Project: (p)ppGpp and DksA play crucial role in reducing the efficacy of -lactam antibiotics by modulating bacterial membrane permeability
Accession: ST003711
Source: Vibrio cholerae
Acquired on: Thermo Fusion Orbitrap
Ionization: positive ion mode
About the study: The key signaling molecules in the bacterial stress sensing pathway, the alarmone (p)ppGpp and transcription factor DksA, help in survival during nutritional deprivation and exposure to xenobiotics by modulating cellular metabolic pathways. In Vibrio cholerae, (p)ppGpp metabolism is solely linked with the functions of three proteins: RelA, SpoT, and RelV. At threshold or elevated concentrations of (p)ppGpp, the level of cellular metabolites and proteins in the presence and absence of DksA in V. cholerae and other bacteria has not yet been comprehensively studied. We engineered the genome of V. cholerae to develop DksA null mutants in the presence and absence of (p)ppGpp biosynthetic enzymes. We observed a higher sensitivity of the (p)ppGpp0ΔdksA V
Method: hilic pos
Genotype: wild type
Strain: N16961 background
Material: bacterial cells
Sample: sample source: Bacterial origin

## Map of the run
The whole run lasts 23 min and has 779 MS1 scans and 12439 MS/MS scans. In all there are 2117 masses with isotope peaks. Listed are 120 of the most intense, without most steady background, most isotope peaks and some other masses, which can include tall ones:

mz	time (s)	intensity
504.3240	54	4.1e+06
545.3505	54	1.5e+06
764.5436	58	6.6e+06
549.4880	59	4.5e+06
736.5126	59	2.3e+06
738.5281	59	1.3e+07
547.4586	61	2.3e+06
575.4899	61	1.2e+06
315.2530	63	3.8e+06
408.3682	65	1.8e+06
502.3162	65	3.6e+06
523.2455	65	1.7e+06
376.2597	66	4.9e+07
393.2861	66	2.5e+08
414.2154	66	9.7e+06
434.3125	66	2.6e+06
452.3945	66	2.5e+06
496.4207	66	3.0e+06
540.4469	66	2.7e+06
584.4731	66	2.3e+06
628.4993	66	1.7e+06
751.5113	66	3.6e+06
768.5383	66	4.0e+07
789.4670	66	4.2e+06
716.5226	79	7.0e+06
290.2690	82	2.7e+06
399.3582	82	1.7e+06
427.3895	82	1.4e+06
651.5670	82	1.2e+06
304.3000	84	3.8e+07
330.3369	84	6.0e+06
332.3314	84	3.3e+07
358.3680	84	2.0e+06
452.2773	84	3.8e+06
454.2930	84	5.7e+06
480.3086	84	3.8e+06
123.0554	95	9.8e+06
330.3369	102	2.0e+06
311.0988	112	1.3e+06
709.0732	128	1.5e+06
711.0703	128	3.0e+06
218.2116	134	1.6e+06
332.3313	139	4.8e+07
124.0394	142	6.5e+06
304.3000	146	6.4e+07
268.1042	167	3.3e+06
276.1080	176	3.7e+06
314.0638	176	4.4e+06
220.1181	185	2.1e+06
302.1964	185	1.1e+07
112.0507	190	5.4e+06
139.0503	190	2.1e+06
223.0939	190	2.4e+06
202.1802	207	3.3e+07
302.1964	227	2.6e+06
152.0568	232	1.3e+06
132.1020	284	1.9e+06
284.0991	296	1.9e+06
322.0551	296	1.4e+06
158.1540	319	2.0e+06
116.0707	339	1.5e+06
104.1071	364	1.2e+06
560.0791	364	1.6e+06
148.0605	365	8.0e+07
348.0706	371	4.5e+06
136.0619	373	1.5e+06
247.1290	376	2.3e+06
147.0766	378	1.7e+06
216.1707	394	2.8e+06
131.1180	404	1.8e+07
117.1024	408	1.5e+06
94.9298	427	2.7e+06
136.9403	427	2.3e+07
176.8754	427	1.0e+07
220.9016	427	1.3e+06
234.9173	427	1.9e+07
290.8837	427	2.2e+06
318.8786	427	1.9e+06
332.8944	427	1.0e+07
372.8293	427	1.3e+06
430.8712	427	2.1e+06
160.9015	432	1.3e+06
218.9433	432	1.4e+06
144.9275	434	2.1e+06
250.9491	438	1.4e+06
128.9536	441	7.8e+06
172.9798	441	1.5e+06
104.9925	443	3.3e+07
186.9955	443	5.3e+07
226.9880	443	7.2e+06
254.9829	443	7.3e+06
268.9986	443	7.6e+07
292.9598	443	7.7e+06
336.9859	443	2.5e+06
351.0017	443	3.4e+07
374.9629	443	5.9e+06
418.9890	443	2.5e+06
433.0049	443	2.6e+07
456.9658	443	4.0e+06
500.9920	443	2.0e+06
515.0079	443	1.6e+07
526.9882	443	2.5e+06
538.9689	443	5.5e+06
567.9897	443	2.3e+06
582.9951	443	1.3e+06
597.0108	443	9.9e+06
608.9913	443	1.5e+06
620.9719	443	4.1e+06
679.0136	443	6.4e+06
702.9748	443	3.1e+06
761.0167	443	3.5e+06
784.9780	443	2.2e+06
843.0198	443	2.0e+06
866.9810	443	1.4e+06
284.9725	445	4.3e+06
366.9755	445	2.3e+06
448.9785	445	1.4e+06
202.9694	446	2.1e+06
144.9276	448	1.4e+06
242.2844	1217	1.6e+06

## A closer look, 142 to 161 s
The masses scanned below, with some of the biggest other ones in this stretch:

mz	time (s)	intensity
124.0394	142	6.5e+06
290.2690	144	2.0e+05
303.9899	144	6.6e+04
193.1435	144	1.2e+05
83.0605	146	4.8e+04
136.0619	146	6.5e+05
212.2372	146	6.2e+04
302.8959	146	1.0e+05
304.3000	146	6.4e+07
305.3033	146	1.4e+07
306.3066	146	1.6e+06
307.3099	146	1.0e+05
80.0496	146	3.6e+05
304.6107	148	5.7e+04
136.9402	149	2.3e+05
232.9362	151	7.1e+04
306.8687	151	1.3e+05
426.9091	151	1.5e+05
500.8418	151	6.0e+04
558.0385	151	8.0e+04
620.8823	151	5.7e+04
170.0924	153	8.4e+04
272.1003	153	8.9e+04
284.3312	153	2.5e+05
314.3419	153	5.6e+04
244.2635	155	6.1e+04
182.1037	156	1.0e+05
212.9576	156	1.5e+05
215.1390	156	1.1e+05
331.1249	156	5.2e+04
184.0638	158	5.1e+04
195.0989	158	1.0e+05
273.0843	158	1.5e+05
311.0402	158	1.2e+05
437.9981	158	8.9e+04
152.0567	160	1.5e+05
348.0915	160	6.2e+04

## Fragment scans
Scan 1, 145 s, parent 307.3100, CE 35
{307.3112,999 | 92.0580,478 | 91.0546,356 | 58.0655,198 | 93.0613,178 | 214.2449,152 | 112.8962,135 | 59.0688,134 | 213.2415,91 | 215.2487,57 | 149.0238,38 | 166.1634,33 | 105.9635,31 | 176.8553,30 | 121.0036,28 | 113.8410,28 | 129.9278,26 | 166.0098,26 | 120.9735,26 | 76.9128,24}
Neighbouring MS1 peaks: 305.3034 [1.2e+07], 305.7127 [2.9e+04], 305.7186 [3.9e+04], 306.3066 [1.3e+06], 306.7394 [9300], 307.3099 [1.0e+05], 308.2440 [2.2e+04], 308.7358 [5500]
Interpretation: Fragments with one fitting formula: 91.0546 C7H7+, 58.0655 C3H8N+. Often a marker: 91.0546 (benzyl or tropylium); isomers are possible.

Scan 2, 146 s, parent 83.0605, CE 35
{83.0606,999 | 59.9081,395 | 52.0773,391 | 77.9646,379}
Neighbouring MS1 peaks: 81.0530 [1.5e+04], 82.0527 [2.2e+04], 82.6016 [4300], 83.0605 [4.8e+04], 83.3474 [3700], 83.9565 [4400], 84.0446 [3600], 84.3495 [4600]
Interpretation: Ion formula probably C4H7N2+. Much of the strong signal is not assigned to this ion.

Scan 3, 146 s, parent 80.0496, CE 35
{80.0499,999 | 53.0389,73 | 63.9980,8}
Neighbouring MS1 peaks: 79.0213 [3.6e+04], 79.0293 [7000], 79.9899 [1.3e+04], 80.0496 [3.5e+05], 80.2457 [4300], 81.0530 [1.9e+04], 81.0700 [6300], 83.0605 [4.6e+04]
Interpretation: The ion is C5H6N+. May be an in-source fragment.
Peak assignments: 80.0499 = C5H6N+ (precursor); 53.0389 = C4H5+

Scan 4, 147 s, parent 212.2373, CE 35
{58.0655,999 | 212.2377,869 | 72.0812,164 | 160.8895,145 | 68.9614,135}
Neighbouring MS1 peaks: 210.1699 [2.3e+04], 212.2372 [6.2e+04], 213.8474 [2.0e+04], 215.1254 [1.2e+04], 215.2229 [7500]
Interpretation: The ion is C14H30N+.
Peak assignments: 212.2377 = C14H30N+ (precursor); 72.0812 = C4H10N+; 58.0655 = C3H8N+
Candidates for C14H29N [M+H]+, with the chance of each: 1-dodecylaziridine, CCCCCCCCCCCCN1CC1 (23%); other (77%)

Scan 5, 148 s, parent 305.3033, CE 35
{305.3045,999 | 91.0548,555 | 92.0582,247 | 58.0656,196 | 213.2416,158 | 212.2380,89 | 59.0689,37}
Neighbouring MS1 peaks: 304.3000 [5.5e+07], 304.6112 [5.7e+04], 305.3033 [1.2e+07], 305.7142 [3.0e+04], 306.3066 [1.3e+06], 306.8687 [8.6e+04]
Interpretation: Benzododecinium, CCCCCCCCCCCC[N+](C)(C)Cc1ccccc1 or a close isomer (C21H38N, [M]+). What was isolated is the M+1 isotope of that ion.

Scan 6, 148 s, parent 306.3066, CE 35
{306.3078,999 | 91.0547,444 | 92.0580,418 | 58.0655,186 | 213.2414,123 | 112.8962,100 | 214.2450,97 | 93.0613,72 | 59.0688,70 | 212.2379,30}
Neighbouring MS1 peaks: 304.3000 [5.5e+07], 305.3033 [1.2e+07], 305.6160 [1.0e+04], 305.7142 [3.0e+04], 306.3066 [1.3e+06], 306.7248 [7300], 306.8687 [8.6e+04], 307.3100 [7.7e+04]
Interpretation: Ion formula probably C21H38N+. What was isolated is the M+2 isotope of that ion.

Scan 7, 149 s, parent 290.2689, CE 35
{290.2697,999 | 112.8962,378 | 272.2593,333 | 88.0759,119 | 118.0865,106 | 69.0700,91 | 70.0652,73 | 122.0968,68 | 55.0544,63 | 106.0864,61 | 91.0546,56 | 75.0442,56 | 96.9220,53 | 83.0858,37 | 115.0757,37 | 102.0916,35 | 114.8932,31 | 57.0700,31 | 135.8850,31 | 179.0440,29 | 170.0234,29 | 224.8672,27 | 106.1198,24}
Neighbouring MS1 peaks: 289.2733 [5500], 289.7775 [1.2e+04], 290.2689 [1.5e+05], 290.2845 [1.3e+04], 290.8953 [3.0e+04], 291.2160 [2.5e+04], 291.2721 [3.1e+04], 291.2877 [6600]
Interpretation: C16H36NO3+; most likely C16H35NO3 as [M+H]+. No structure assigned.
Peak assignments: 290.2697 = C16H36NO3+ (precursor); 272.2593 = C16H34NO2+; 122.0968 = C8H12N+; 118.0865 = C5H12NO2+; 115.0757 = C6H11O2+; 106.0864 = C4H12NO2+; 102.0916 = C5H12NO+; 91.0546 = C7H7+; 88.0759 = C4H10NO+; 83.0858 = C6H11+; 75.0442 = C3H7O2+; 70.0652 = C4H8N+; 69.0700 = C5H9+; 57.0700 = C4H9+; 55.0544 = C4H7+
Candidates for C16H35NO3 [M+H]+, with the chance of each: 1-[bis(2-hydroxyethyl)amino]dodecan-2-ol, CCCCCCCCCCC(O)CN(CCO)CCO (41%); other (59%)

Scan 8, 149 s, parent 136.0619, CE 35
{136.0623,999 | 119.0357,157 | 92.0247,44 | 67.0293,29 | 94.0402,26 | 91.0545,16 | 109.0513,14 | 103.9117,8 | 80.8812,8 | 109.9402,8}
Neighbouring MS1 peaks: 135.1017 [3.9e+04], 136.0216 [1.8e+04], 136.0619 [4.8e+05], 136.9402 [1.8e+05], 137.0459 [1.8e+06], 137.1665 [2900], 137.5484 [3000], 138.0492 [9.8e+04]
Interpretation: The ion is C5H6N5+.
Peak assignments: 136.0623 = C5H6N5+ (precursor); 119.0357 = C5H3N4+; 109.0513 = C4H5N4+; 94.0402 = C4H4N3+; 92.0247 = C4H2N3+; 67.0293 = C3H3N2+

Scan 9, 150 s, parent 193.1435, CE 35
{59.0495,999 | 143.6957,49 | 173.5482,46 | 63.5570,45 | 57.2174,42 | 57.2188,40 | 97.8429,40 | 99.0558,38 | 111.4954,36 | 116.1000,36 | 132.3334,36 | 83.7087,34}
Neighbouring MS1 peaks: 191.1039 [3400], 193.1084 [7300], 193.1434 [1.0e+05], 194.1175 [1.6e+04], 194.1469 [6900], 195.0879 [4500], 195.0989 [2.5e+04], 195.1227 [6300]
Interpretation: The ion is C9H21O4+.
Peak assignments: 59.0495 = C3H7O+

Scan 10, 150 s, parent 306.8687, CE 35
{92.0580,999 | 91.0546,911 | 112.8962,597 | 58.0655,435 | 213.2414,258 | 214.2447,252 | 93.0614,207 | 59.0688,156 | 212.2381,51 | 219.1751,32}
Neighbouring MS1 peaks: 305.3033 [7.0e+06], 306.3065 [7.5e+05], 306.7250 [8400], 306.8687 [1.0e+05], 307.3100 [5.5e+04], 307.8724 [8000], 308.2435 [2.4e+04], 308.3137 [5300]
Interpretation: Fragments with one fitting formula: 91.0546 C7H7+, 58.0655 C3H8N+. Often a marker: 91.0546 (benzyl or tropylium); isomers are possible. The spectrum may be mixed.

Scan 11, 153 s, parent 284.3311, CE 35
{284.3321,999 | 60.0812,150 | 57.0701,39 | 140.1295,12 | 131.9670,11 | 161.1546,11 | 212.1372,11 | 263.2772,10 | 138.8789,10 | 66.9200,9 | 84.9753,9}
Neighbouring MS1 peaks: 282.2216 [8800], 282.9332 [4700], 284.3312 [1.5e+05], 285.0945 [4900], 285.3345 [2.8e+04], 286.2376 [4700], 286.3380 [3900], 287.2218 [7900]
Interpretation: The ion is C19H42N+. Class: Organonitrogen compounds.
Peak assignments: 284.3321 = C19H42N+ (precursor); 60.0812 = C3H10N+; 57.0701 = C4H9+

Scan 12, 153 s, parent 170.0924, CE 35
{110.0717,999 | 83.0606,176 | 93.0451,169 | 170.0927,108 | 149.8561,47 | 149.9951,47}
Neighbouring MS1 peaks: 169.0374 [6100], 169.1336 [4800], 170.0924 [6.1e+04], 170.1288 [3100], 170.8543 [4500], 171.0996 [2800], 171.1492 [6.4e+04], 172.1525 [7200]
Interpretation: [M+H]+ of C7H11N3O2; best candidate, uncertain: Histidine methyl ester, COC(=O)C(N)Cc1c[nH]cn1.
Peak assignments: 170.0927 = C7H12N3O2+ (precursor); 110.0717 = C5H8N3+; 93.0451 = C5H5N2+; 83.0606 = C4H7N2+
Candidates for C7H11N3O2 [M+H]+, with the chance of each: Histidine methyl ester, COC(=O)C(N)Cc1c[nH]cn1 (56%); other (44%)

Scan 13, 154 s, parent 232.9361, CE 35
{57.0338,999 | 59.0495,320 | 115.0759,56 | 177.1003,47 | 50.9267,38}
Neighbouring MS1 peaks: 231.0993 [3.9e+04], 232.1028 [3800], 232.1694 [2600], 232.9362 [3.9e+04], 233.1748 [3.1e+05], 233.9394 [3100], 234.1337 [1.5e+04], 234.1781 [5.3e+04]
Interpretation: Candidate ion formulas, none certain: C8H7BrClO+ 0.38. The spectrum may be mixed.

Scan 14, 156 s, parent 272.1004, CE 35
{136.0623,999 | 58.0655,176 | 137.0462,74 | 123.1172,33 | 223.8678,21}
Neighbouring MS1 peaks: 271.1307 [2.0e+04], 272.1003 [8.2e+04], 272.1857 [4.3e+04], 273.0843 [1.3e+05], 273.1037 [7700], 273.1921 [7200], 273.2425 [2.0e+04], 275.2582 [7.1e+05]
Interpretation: Fragments with one fitting formula: 137.0462 C5H5N4O+, 136.0623 C5H6N5+, 58.0655 C3H8N+. Often a marker: 136.0623 (protonated adenine); isomers are possible. Candidate ion formulas, none certain: C10H18N5S2+ 0.32.

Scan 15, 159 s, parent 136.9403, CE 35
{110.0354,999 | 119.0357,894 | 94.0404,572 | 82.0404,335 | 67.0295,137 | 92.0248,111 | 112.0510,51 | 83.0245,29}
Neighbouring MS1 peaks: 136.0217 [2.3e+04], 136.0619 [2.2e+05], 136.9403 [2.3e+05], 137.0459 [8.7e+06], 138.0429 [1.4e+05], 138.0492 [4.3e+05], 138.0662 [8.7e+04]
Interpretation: No confident match or formula. The spectrum may be mixed.

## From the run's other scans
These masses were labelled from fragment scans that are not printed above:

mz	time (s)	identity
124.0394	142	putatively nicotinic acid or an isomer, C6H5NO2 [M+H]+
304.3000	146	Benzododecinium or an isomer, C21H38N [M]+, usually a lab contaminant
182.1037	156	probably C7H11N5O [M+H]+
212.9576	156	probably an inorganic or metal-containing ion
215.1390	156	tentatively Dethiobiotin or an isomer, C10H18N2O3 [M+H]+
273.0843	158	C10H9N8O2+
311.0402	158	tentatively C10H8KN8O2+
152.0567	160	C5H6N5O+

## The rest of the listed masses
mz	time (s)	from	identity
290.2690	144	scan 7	probably C16H35NO3 [M+H]+
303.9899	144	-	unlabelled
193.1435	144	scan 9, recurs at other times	C9H21O4+ (perhaps background, or a peak's tail)
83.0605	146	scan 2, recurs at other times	tentatively C4H7N2+ (the spectrum may be mixed) (perhaps background, or a peak's tail)
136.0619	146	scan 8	C5H6N5+
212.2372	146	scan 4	C14H30N+
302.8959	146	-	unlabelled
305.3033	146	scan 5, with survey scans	probably an isotope peak of 304.3000
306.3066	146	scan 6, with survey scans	probably an isotope peak of 304.3000
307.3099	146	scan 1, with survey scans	probably an isotope peak of 304.3000
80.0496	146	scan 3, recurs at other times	C5H6N+ (perhaps background, or a peak's tail)
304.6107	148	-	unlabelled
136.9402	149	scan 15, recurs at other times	unlabelled (perhaps background, or a peak's tail)
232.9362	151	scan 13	unlabelled
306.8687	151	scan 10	unlabelled
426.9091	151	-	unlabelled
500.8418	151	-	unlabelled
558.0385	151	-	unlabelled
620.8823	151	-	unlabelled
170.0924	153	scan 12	tentatively Histidine methyl ester, C7H11N3O2 [M+H]+
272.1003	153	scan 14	unlabelled
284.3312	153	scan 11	C19H42N+
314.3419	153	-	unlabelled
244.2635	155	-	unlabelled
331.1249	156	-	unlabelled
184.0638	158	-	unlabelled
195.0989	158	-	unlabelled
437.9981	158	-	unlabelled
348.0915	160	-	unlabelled